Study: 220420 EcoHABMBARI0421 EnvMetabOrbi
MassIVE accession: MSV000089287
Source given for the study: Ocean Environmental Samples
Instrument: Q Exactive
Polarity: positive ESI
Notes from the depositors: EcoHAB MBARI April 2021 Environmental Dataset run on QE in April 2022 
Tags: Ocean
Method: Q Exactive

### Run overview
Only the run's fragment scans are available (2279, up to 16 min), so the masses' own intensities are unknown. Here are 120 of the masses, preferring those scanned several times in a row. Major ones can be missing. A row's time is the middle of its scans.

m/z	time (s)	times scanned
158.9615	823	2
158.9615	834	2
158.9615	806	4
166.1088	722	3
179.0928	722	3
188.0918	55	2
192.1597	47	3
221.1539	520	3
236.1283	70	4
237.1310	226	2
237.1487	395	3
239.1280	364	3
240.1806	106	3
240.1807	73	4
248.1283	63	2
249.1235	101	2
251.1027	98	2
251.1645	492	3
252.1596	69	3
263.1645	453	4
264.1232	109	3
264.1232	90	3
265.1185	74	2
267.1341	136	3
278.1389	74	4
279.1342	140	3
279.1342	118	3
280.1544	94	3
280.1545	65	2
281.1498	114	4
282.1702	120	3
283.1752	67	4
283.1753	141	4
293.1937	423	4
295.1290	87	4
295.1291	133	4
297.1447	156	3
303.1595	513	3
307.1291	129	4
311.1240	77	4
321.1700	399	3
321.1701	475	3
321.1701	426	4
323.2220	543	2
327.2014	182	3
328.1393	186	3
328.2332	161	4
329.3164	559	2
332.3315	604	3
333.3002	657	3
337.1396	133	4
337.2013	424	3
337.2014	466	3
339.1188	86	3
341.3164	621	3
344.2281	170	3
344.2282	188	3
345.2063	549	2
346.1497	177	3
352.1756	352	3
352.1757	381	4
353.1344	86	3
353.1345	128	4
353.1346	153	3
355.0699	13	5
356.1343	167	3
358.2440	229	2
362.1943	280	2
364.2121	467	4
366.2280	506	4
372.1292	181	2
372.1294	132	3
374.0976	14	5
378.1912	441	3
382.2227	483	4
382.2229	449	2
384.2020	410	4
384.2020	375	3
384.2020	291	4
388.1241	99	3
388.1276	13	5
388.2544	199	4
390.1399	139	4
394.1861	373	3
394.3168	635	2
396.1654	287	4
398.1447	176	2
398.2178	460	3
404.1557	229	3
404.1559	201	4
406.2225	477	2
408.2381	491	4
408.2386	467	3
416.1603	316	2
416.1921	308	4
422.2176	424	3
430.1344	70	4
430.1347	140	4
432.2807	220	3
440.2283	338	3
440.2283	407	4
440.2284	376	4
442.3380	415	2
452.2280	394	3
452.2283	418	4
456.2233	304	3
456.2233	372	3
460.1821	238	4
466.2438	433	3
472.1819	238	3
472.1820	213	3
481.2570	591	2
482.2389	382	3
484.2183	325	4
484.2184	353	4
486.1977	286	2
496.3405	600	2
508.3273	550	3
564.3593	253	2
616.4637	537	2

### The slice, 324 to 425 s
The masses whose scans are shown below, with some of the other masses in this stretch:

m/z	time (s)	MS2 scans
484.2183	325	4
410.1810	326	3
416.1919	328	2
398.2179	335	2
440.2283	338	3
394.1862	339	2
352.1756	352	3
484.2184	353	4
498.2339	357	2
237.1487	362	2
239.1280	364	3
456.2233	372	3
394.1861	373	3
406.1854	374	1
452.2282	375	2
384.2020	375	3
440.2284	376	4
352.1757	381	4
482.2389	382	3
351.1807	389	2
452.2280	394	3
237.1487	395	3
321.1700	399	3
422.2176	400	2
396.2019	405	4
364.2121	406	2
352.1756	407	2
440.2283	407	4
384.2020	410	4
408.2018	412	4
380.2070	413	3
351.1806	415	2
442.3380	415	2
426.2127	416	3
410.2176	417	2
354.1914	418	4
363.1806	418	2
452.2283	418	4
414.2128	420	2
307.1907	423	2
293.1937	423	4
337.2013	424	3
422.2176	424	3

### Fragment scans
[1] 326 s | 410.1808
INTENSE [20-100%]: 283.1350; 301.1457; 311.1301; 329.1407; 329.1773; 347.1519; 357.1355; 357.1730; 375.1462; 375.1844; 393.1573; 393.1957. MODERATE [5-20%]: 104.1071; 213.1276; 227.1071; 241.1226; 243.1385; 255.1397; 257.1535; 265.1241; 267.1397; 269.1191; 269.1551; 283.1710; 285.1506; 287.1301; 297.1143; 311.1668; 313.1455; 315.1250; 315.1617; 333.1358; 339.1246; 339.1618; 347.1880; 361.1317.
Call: Best ion formula, uncertain: C20H28NO8+. Another ion of the same compound would help confirm this.

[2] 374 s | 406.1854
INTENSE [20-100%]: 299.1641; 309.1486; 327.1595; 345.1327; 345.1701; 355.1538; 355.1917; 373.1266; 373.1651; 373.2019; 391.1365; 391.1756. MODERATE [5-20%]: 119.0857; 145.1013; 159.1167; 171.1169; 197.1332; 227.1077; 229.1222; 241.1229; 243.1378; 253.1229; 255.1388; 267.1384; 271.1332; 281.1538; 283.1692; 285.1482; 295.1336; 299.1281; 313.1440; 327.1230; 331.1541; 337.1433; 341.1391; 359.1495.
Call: Reads as metal adduct ion.

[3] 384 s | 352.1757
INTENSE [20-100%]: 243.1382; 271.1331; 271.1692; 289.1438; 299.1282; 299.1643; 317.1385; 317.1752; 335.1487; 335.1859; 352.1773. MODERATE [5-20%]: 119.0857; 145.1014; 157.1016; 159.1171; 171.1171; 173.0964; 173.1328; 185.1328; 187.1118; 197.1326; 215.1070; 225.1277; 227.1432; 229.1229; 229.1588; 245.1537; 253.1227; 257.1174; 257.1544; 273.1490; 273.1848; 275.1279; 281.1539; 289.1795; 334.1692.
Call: Likely formula C18H22O6 ([M+NH4]+, ion C18H26NO6+).
Peak formulas, by exact mass:
- 352.1773 = C18H26NO6+ (precursor)
- 335.1487 = C18H23O6+ loss of NH3
- 317.1385 = C18H21O5+ loss of H2O + NH3
- 299.1282 = C18H19O4+ loss of 2 H2O + NH3
- 289.1438 = C17H21O4+ loss of CH5NO2
- 275.1279 = C16H19O4+ loss of C2H7NO2
- 273.1490 = C17H21O3+ loss of CH5NO3
- 271.1331 = C17H19O3+
- 257.1544 = C17H21O2+ loss of CH5NO4
- 257.1174 = C16H17O3+
- 253.1227 = C17H17O2+
- 245.1537 = C16H21O2+ loss of C2H5NO4
- 243.1382 = C16H19O2+ loss of C2H7NO4
- 229.1588 = C16H21O+ loss of C2H5NO5
- 229.1229 = C15H17O2+ loss of C3H9NO4
- 227.1432 = C16H19O+ loss of C2H7NO5
- 225.1277 = C16H17O+
- 215.1070 = C14H15O2+ loss of C4H11NO4
- 197.1326 = C15H17+ loss of C3H9NO6
- 187.1118 = C13H15O+ loss of C5H11NO5
- 185.1328 = C14H17+ loss of C4H9NO6
- 173.1328 = C13H17+ loss of C5H9NO6
- 173.0964 = C12H13O+ loss of C6H13NO5
- 171.1171 = C13H15+ loss of C5H11NO6
- 159.1171 = C12H15+ loss of C6H11NO6
- 157.1016 = C12H13+ loss of C6H13NO6
- 145.1014 = C11H13+
- 119.0857 = C9H11+

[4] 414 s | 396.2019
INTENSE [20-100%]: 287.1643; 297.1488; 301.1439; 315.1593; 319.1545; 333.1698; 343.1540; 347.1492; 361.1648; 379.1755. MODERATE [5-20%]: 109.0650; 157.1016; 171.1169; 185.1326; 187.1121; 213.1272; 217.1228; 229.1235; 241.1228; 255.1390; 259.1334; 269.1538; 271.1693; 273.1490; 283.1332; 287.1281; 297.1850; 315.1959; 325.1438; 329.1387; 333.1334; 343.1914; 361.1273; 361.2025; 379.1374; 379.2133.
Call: Likely formula C20H26O7 ([M+NH4]+, ion C20H30NO7+).
Peak formulas, by exact mass:
- 379.1755 = C20H27O7+ loss of NH3
- 361.1648 = C20H25O6+ loss of H2O + NH3
- 347.1492 = C19H23O6+
- 343.1540 = C20H23O5+ loss of 2 H2O + NH3
- 333.1698 = C19H25O5+ loss of CH5NO2
- 333.1334 = C18H21O6+
- 329.1387 = C19H21O5+
- 325.1438 = C20H21O4+
- 319.1545 = C18H23O5+ loss of C2H7NO2
- 315.1593 = C19H23O4+
- 301.1439 = C18H21O4+
- 297.1488 = C19H21O3+
- 287.1643 = C18H23O3+ loss of C2H7NO4
- 287.1281 = C17H19O4+
- 283.1332 = C18H19O3+
- 273.1490 = C17H21O3+ loss of C3H9NO4
- 271.1693 = C18H23O2+ loss of C2H7NO5
- 269.1538 = C18H21O2+
- 259.1334 = C16H19O3+ loss of C4H11NO4
- 255.1390 = C17H19O2+
- 229.1235 = C15H17O2+ loss of C5H13NO5
- 217.1228 = C14H17O2+ loss of C6H13NO5
- 213.1272 = C15H17O+ loss of C5H13NO6
- 187.1121 = C13H15O+
- 185.1326 = C14H17+
- 171.1169 = C13H15+
- 157.1016 = C12H13+
- 109.0650 = C7H9O+

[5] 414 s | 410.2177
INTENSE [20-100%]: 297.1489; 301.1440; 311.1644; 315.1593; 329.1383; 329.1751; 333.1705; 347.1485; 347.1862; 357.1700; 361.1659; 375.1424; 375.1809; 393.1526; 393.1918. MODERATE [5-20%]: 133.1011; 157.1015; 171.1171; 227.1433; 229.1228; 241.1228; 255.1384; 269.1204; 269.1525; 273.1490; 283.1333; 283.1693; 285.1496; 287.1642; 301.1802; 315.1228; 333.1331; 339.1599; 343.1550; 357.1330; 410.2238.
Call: Likely formula C21H28O7 ([M+NH4]+, ion C21H32NO7+).
Peak formulas, by exact mass:
- 393.1918 = C21H29O7+ loss of NH3
- 375.1809 = C21H27O6+ loss of H2O + NH3
- 361.1659 = C20H25O6+
- 357.1700 = C21H25O5+ loss of 2 H2O + NH3
- 347.1862 = C20H27O5+ loss of CH5NO2
- 347.1485 = C19H23O6+
- 343.1550 = C20H23O5+
- 339.1599 = C21H23O4+
- 333.1705 = C19H25O5+ loss of C2H7NO2
- 333.1331 = C18H21O6+
- 329.1751 = C20H25O4+
- 329.1383 = C19H21O5+
- 315.1593 = C19H23O4+
- 315.1228 = C18H19O5+
- 311.1644 = C20H23O3+
- 301.1802 = C19H25O3+ loss of C2H7NO4
- 301.1440 = C18H21O4+
- 297.1489 = C19H21O3+
- 287.1642 = C18H23O3+ loss of C3H9NO4
- 285.1496 = C18H21O3+
- 283.1693 = C19H23O2+
- 283.1333 = C18H19O3+
- 273.1490 = C17H21O3+ loss of C4H11NO4
- 229.1228 = C15H17O2+ loss of C6H15NO5
- 227.1433 = C16H19O+ loss of C5H13NO6
- 171.1171 = C13H15+
- 157.1015 = C12H13+
- 133.1011 = C10H13+

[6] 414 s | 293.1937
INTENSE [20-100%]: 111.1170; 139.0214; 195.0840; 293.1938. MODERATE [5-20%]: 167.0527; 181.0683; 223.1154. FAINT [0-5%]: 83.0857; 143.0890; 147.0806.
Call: Composition C18H29OS+; not identified further.
Peak formulas, by exact mass:
- 293.1938 = C18H29OS+ (precursor)
- 223.1154 = C13H19OS+ loss of C5H10
- 195.0840 = C11H15OS+ loss of C7H14
- 181.0683 = C10H13OS+ loss of C8H16
- 167.0527 = C9H11OS+ loss of C9H18
- 139.0214 = C7H7OS+ loss of C11H22
- 111.1170 = C8H15+ loss of C10H14OS

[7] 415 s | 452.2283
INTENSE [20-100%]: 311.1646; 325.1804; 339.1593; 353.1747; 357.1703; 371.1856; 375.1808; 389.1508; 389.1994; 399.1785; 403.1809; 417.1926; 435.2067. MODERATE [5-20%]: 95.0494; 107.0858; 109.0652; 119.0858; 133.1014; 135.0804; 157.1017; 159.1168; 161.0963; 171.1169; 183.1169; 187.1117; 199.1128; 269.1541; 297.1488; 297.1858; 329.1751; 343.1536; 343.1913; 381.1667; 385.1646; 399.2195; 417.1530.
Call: Likely formula C23H30O8 ([M+NH4]+, ion C23H34NO8+).
Peak formulas, by exact mass:
- 417.1926 = C23H29O7+ loss of H2O + NH3
- 385.1646 = C22H25O6+
- 375.1808 = C21H27O6+ loss of C2H7NO2
- 371.1856 = C22H27O5+
- 357.1703 = C21H25O5+
- 353.1747 = C22H25O4+
- 343.1913 = C21H27O4+ loss of C2H7NO4
- 343.1536 = C20H23O5+
- 339.1593 = C21H23O4+
- 329.1751 = C20H25O4+ loss of C3H9NO4
- 325.1804 = C21H25O3+
- 311.1646 = C20H23O3+
- 297.1858 = C20H25O2+ loss of C3H9NO6
- 269.1541 = C18H21O2+ loss of C5H13NO6
- 199.1128 = C14H15O+
- 187.1117 = C13H15O+
- 183.1169 = C14H15+
- 171.1169 = C13H15+
- 161.0963 = C11H13O+
- 159.1168 = C12H15+
- 157.1017 = C12H13+
- 135.0804 = C9H11O+
- 133.1014 = C10H13+
- 119.0858 = C9H11+
- 109.0652 = C7H9O+
- 107.0858 = C8H11+
- 95.0494 = C6H7O+

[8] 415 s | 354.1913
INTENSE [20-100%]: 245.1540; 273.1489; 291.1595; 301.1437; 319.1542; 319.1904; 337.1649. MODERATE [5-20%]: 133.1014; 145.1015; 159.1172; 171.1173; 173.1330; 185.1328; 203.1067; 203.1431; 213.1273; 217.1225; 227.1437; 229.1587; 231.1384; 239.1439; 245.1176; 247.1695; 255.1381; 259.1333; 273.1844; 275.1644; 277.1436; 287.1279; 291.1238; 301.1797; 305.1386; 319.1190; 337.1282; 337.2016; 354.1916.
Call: Likely formula C18H24O6 ([M+NH4]+, ion C18H28NO6+).
Peak formulas, by exact mass:
- 354.1916 = C18H28NO6+ (precursor)
- 337.1649 = C18H25O6+ loss of NH3
- 319.1542 = C18H23O5+ loss of H2O + NH3
- 305.1386 = C17H21O5+
- 301.1437 = C18H21O4+ loss of 2 H2O + NH3
- 291.1595 = C17H23O4+ loss of CH5NO2
- 291.1238 = C16H19O5+
- 287.1279 = C17H19O4+
- 277.1436 = C16H21O4+ loss of C2H7NO2
- 275.1644 = C17H23O3+ loss of CH5NO3
- 273.1489 = C17H21O3+
- 259.1333 = C16H19O3+
- 255.1381 = C17H19O2+
- 247.1695 = C16H23O2+ loss of C2H5NO4
- 245.1540 = C16H21O2+ loss of C2H7NO4
- 245.1176 = C15H17O3+
- 239.1439 = C17H19O+
- 231.1384 = C15H19O2+ loss of C3H9NO4
- 229.1587 = C16H21O+ loss of C2H7NO5
- 227.1437 = C16H19O+
- 217.1225 = C14H17O2+ loss of C4H11NO4
- 213.1273 = C15H17O+
- 203.1431 = C14H19O+ loss of C4H9NO5
- 203.1067 = C13H15O2+ loss of C5H13NO4
- 185.1328 = C14H17+ loss of C4H11NO6
- 173.1330 = C13H17+ loss of C5H11NO6
- 171.1173 = C13H15+ loss of C5H13NO6
- 159.1172 = C12H15+ loss of C6H13NO6
- 145.1015 = C11H13+
- 133.1014 = C10H13+

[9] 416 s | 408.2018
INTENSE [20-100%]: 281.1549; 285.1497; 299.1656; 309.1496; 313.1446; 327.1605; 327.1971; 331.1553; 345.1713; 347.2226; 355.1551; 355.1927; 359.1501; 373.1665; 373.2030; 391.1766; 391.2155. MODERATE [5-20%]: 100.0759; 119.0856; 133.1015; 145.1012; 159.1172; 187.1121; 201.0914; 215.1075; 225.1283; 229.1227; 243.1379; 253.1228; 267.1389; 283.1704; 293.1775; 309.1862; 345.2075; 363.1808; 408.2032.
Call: Likely formula C21H26O7 ([M+NH4]+, ion C21H30NO7+).
Peak formulas, by exact mass:
- 408.2032 = C21H30NO7+ (precursor)
- 391.1766 = C21H27O7+ loss of NH3
- 363.1808 = C20H27O6+ loss of CH3NO
- 359.1501 = C20H23O6+
- 355.1551 = C21H23O5+ loss of 2 H2O + NH3
- 345.1713 = C20H25O5+ loss of CH5NO2
- 331.1553 = C19H23O5+ loss of C2H7NO2
- 327.1605 = C20H23O4+
- 313.1446 = C19H21O4+
- 309.1496 = C20H21O3+
- 299.1656 = C19H23O3+ loss of C2H7NO4
- 293.1775 = C20H23NO+•
- 285.1497 = C18H21O3+ loss of C3H9NO4
- 283.1704 = C19H23O2+ loss of C2H7NO5
- 281.1549 = C19H21O2+
- 267.1389 = C18H19O2+
- 243.1379 = C16H19O2+ loss of C5H11NO5
- 229.1227 = C15H17O2+ loss of C6H13NO5
- 225.1283 = C16H17O+ loss of C5H13NO6
- 215.1075 = C14H15O2+ loss of C7H15NO5
- 201.0914 = C13H13O2+
- 187.1121 = C13H15O+
- 159.1172 = C12H15+
- 145.1012 = C11H13+
- 133.1015 = C10H13+
- 119.0856 = C9H11+

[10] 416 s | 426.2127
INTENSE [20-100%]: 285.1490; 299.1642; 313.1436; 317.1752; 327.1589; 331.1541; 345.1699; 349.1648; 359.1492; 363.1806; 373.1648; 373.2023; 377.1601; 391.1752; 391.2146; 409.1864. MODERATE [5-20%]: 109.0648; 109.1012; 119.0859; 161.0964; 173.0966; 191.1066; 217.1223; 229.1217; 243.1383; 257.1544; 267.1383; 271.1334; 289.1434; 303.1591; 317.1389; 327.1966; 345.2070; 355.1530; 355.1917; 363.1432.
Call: Likely formula C21H28O8 ([M+NH4]+, ion C21H32NO8+).
Peak formulas, by exact mass:
- 409.1864 = C21H29O8+ loss of NH3
- 391.1752 = C21H27O7+ loss of H2O + NH3
- 377.1601 = C20H25O7+
- 373.1648 = C21H25O6+ loss of 2 H2O + NH3
- 363.1806 = C20H27O6+ loss of CH5NO2
- 359.1492 = C20H23O6+
- 349.1648 = C19H25O6+ loss of C2H7NO2
- 345.1699 = C20H25O5+
- 331.1541 = C19H23O5+
- 327.1589 = C20H23O4+
- 317.1752 = C19H25O4+ loss of C2H7NO4
- 317.1389 = C18H21O5+
- 313.1436 = C19H21O4+
- 303.1591 = C18H23O4+ loss of C3H9NO4
- 299.1642 = C19H23O3+
- 289.1434 = C17H21O4+ loss of C4H11NO4
- 285.1490 = C18H21O3+
- 267.1383 = C18H19O2+
- 257.1544 = C17H21O2+ loss of C4H11NO6
- 243.1383 = C16H19O2+ loss of C5H13NO6
- 229.1217 = C15H17O2+ loss of C6H15NO6
- 217.1223 = C14H17O2+
- 191.1066 = C12H15O2+
- 173.0966 = C12H13O+
- 161.0964 = C11H13O+
- 119.0859 = C9H11+
- 109.1012 = C8H13+
- 109.0648 = C7H9O+

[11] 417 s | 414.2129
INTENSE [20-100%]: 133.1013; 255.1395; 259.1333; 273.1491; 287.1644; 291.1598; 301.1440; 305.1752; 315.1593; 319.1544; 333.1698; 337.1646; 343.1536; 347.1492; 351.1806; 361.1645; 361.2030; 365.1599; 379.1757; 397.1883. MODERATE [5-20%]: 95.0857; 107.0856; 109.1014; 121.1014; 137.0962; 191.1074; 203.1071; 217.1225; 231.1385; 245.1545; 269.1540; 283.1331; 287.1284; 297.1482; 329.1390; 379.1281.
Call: Likely formula C20H28O8 ([M+NH4]+, ion C20H32NO8+).
Peak formulas, by exact mass:
- 379.1757 = C20H27O7+ loss of H2O + NH3
- 365.1599 = C19H25O7+
- 361.1645 = C20H25O6+ loss of 2 H2O + NH3
- 351.1806 = C19H27O6+ loss of CH5NO2
- 347.1492 = C19H23O6+
- 343.1536 = C20H23O5+
- 337.1646 = C18H25O6+ loss of C2H7NO2
- 333.1698 = C19H25O5+
- 329.1390 = C19H21O5+
- 319.1544 = C18H23O5+
- 315.1593 = C19H23O4+
- 305.1752 = C18H25O4+ loss of C2H7NO4
- 301.1440 = C18H21O4+
- 297.1482 = C19H21O3+
- 291.1598 = C17H23O4+ loss of C3H9NO4
- 287.1644 = C18H23O3+
- 287.1284 = C17H19O4+
- 283.1331 = C18H19O3+
- 273.1491 = C17H21O3+
- 269.1540 = C18H21O2+
- 245.1545 = C16H21O2+ loss of C4H11NO6
- 231.1385 = C15H19O2+ loss of C5H13NO6
- 217.1225 = C14H17O2+ loss of C6H15NO6
- 203.1071 = C13H15O2+
- 191.1074 = C12H15O2+
- 137.0962 = C9H13O+
- 133.1013 = C10H13+
- 121.1014 = C9H13+
- 109.1014 = C8H13+
- 107.0856 = C8H11+
- 95.0857 = C7H11+

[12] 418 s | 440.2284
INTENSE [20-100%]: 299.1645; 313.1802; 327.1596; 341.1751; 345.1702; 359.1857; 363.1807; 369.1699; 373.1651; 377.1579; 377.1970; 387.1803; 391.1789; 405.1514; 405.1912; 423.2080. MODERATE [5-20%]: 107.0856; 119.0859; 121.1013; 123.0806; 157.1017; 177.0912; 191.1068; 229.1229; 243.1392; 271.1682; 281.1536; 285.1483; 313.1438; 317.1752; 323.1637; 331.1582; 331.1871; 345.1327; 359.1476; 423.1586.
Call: Likely formula C22H30O8 ([M+NH4]+, ion C22H34NO8+).
Peak formulas, by exact mass:
- 405.1912 = C22H29O7+ loss of H2O + NH3
- 387.1803 = C22H27O6+ loss of 2 H2O + NH3
- 377.1970 = C21H29O6+ loss of CH5NO2
- 373.1651 = C21H25O6+
- 369.1699 = C22H25O5+
- 363.1807 = C20H27O6+ loss of C2H7NO2
- 359.1857 = C21H27O5+
- 345.1702 = C20H25O5+
- 341.1751 = C21H25O4+
- 327.1596 = C20H23O4+
- 317.1752 = C19H25O4+ loss of C3H9NO4
- 313.1802 = C20H25O3+
- 313.1438 = C19H21O4+
- 299.1645 = C19H23O3+
- 281.1536 = C19H21O2+
- 243.1392 = C16H19O2+ loss of C6H15NO6
- 229.1229 = C15H17O2+
- 191.1068 = C12H15O2+
- 177.0912 = C11H13O2+
- 157.1017 = C12H13+
- 123.0806 = C8H11O+
- 121.1013 = C9H13+
- 119.0859 = C9H11+
- 107.0856 = C8H11+

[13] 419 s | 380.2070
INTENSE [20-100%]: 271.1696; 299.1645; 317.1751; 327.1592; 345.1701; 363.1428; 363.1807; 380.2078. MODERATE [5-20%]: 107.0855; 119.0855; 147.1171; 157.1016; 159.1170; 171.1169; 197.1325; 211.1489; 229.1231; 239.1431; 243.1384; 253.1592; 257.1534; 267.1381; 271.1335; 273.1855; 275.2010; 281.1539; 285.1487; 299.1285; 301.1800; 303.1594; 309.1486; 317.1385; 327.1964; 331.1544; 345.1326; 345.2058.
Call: Composition C20H30NO6+; not identified further.
Peak formulas, by exact mass:
- 380.2078 = C20H30NO6+ (precursor)
- 363.1807 = C20H27O6+ loss of NH3
- 345.1701 = C20H25O5+ loss of H2O + NH3
- 331.1544 = C19H23O5+
- 327.1592 = C20H23O4+ loss of 2 H2O + NH3
- 317.1751 = C19H25O4+ loss of CH5NO2
- 317.1385 = C18H21O5+
- 309.1486 = C20H21O3+
- 303.1594 = C18H23O4+ loss of C2H7NO2
- 301.1800 = C19H25O3+ loss of CH5NO3
- 299.1645 = C19H23O3+
- 299.1285 = C18H19O4+
- 285.1487 = C18H21O3+
- 281.1539 = C19H21O2+
- 275.2010 = C18H27O2+ loss of C2H3NO4
- 273.1855 = C18H25O2+ loss of C2H5NO4
- 271.1696 = C18H23O2+ loss of C2H7NO4
- 271.1335 = C17H19O3+
- 267.1381 = C18H19O2+
- 257.1534 = C17H21O2+ loss of C3H9NO4
- 253.1592 = C18H21O+
- 243.1384 = C16H19O2+ loss of C4H11NO4
- 239.1431 = C17H19O+
- 229.1231 = C15H17O2+ loss of C5H13NO4
- 211.1489 = C16H19+ loss of C4H11NO6
- 197.1325 = C15H17+ loss of C5H13NO6
- 171.1169 = C13H15+
- 159.1170 = C12H15+
- 157.1016 = C12H13+
- 147.1171 = C11H15+
- 119.0855 = C9H11+
- 107.0855 = C8H11+

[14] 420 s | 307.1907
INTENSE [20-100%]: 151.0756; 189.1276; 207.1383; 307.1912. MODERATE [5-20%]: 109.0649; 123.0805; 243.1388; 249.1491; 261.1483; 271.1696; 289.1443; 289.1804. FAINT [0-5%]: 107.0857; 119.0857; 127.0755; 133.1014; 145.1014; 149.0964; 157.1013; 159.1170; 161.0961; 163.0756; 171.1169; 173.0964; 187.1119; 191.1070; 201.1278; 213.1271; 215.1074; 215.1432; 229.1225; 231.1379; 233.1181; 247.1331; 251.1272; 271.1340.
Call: Composition C18H27O4+; not identified further.
Peak formulas, by exact mass:
- 307.1912 = C18H27O4+ (precursor)
- 289.1804 = C18H25O3+ loss of H2O
- 271.1696 = C18H23O2+ loss of 2 H2O
- 261.1483 = C16H21O3+ loss of C2H6O
- 249.1491 = C15H21O3+ loss of C3H6O
- 243.1388 = C16H19O2+
- 233.1181 = C14H17O3+ loss of C4H10O
- 231.1379 = C15H19O2+ loss of C3H8O2
- 229.1225 = C15H17O2+
- 213.1271 = C15H17O+
- 207.1383 = C13H19O2+ loss of C5H8O2
- 191.1070 = C12H15O2+ loss of C6H12O2
- 189.1276 = C13H17O+ loss of C5H10O3
- 187.1119 = C13H15O+ loss of C5H12O3
- 173.0964 = C12H13O+ loss of C6H14O3
- 163.0756 = C10H11O2+ loss of C8H16O2
- 159.1170 = C12H15+ loss of C6H12O4
- 151.0756 = C9H11O2+ loss of C9H16O2
- 149.0964 = C10H13O+ loss of C8H14O3
- 145.1014 = C11H13+ loss of C7H14O4
- 127.0755 = C7H11O2+ loss of C11H16O2
- 123.0805 = C8H11O+ loss of C10H16O3
- 119.0857 = C9H11+ loss of C9H16O4
- 109.0649 = C7H9O+ loss of C11H18O3

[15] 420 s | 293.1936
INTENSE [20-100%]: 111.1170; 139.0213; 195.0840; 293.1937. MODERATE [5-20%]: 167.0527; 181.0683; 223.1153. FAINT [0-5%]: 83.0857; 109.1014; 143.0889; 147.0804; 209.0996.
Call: Composition C18H29OS+; not identified further.
Peak formulas, by exact mass:
- 293.1937 = C18H29OS+ (precursor)
- 223.1153 = C13H19OS+ loss of C5H10
- 195.0840 = C11H15OS+ loss of C7H14
- 181.0683 = C10H13OS+ loss of C8H16
- 167.0527 = C9H11OS+ loss of C9H18
- 139.0213 = C7H7OS+ loss of C11H22
- 111.1170 = C8H15+ loss of C10H14OS

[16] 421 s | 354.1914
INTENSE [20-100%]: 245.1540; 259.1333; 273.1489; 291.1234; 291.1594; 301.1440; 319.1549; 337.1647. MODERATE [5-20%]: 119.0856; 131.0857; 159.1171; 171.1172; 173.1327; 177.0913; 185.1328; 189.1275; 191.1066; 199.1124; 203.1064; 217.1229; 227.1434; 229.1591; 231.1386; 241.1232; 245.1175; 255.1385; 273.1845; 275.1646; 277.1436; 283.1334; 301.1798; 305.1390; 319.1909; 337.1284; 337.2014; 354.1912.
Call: Likely formula C18H24O6 ([M+NH4]+, ion C18H28NO6+).
Peak formulas, by exact mass:
- 354.1912 = C18H28NO6+ (precursor)
- 337.1647 = C18H25O6+ loss of NH3
- 319.1549 = C18H23O5+ loss of H2O + NH3
- 305.1390 = C17H21O5+
- 301.1440 = C18H21O4+ loss of 2 H2O + NH3
- 291.1594 = C17H23O4+ loss of CH5NO2
- 291.1234 = C16H19O5+
- 283.1334 = C18H19O3+
- 277.1436 = C16H21O4+ loss of C2H7NO2
- 275.1646 = C17H23O3+ loss of CH5NO3
- 273.1489 = C17H21O3+
- 259.1333 = C16H19O3+
- 255.1385 = C17H19O2+
- 245.1540 = C16H21O2+ loss of C2H7NO4
- 245.1175 = C15H17O3+
- 241.1232 = C16H17O2+
- 231.1386 = C15H19O2+ loss of C3H9NO4
- 229.1591 = C16H21O+ loss of C2H7NO5
- 227.1434 = C16H19O+
- 217.1229 = C14H17O2+ loss of C4H11NO4
- 203.1064 = C13H15O2+ loss of C5H13NO4
- 191.1066 = C12H15O2+ loss of C6H13NO4
- 189.1275 = C13H17O+ loss of C5H11NO5
- 185.1328 = C14H17+ loss of C4H11NO6
- 177.0913 = C11H13O2+ loss of C7H15NO4
- 173.1327 = C13H17+ loss of C5H11NO6
- 171.1172 = C13H15+ loss of C5H13NO6
- 159.1171 = C12H15+ loss of C6H13NO6
- 131.0857 = C10H11+
- 119.0856 = C9H11+

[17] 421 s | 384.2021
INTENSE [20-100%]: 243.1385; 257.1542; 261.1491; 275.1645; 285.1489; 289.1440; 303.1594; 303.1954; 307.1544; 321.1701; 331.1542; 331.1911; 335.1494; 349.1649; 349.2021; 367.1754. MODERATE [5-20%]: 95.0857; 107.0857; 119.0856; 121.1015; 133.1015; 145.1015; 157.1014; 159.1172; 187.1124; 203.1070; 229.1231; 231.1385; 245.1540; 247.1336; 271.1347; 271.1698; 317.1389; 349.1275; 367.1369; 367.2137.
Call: Likely formula C19H26O7 ([M+NH4]+, ion C19H30NO7+).
Peak formulas, by exact mass:
- 367.1754 = C19H27O7+ loss of NH3
- 349.1649 = C19H25O6+ loss of H2O + NH3
- 335.1494 = C18H23O6+
- 331.1542 = C19H23O5+ loss of 2 H2O + NH3
- 321.1701 = C18H25O5+ loss of CH5NO2
- 317.1389 = C18H21O5+
- 307.1544 = C17H23O5+ loss of C2H7NO2
- 303.1594 = C18H23O4+
- 289.1440 = C17H21O4+
- 285.1489 = C18H21O3+
- 275.1645 = C17H23O3+ loss of C2H7NO4
- 271.1698 = C18H23O2+
- 261.1491 = C16H21O3+ loss of C3H9NO4
- 257.1542 = C17H21O2+
- 247.1336 = C15H19O3+ loss of C4H11NO4
- 245.1540 = C16H21O2+ loss of C3H9NO5
- 243.1385 = C16H19O2+
- 231.1385 = C15H19O2+ loss of C4H11NO5
- 203.1070 = C13H15O2+ loss of C6H15NO5
- 187.1124 = C13H15O+ loss of C6H15NO6
- 159.1172 = C12H15+
- 157.1014 = C12H13+
- 145.1015 = C11H13+
- 133.1015 = C10H13+
- 121.1015 = C9H13+
- 119.0856 = C9H11+
- 107.0857 = C8H11+
- 95.0857 = C7H11+

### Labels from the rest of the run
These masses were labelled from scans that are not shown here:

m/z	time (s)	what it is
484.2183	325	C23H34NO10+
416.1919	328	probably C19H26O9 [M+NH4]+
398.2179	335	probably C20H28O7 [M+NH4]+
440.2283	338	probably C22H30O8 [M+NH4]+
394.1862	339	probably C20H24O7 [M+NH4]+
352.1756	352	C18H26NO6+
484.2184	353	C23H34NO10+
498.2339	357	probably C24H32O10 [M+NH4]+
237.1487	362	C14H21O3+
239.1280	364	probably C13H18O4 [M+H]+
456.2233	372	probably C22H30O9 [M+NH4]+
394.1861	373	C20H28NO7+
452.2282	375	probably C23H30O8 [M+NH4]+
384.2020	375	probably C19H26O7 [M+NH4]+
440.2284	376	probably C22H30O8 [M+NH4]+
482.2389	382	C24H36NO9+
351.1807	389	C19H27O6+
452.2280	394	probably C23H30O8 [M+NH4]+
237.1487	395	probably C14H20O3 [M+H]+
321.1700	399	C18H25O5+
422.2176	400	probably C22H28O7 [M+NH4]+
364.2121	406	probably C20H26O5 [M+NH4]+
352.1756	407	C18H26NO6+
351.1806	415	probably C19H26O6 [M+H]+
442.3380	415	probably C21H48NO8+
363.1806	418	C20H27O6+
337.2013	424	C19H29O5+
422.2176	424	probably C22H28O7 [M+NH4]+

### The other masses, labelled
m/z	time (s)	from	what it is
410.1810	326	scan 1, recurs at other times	tentatively C20H28NO8+ (perhaps background, or a peak's tail)
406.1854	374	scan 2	probably a metal adduct ion
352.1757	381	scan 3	probably C18H22O6 [M+NH4]+
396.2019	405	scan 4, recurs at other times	probably C20H26O7 [M+NH4]+ (perhaps background, or a peak's tail)
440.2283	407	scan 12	probably C22H30O8 [M+NH4]+
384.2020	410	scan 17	probably C19H26O7 [M+NH4]+
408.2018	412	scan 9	probably C21H26O7 [M+NH4]+
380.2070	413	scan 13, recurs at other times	C20H30NO6+ (perhaps background, or a peak's tail)
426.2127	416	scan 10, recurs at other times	probably C21H28O8 [M+NH4]+ (perhaps background, or a peak's tail)
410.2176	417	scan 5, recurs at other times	probably C21H28O7 [M+NH4]+ (perhaps background, or a peak's tail)
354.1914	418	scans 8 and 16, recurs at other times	probably C18H24O6 [M+NH4]+ (perhaps background, or a peak's tail)
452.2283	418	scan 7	probably C23H30O8 [M+NH4]+
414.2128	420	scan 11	probably C20H28O8 [M+NH4]+
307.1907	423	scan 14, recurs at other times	C18H27O4+ (perhaps background, or a peak's tail)
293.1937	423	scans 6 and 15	C18H29OS+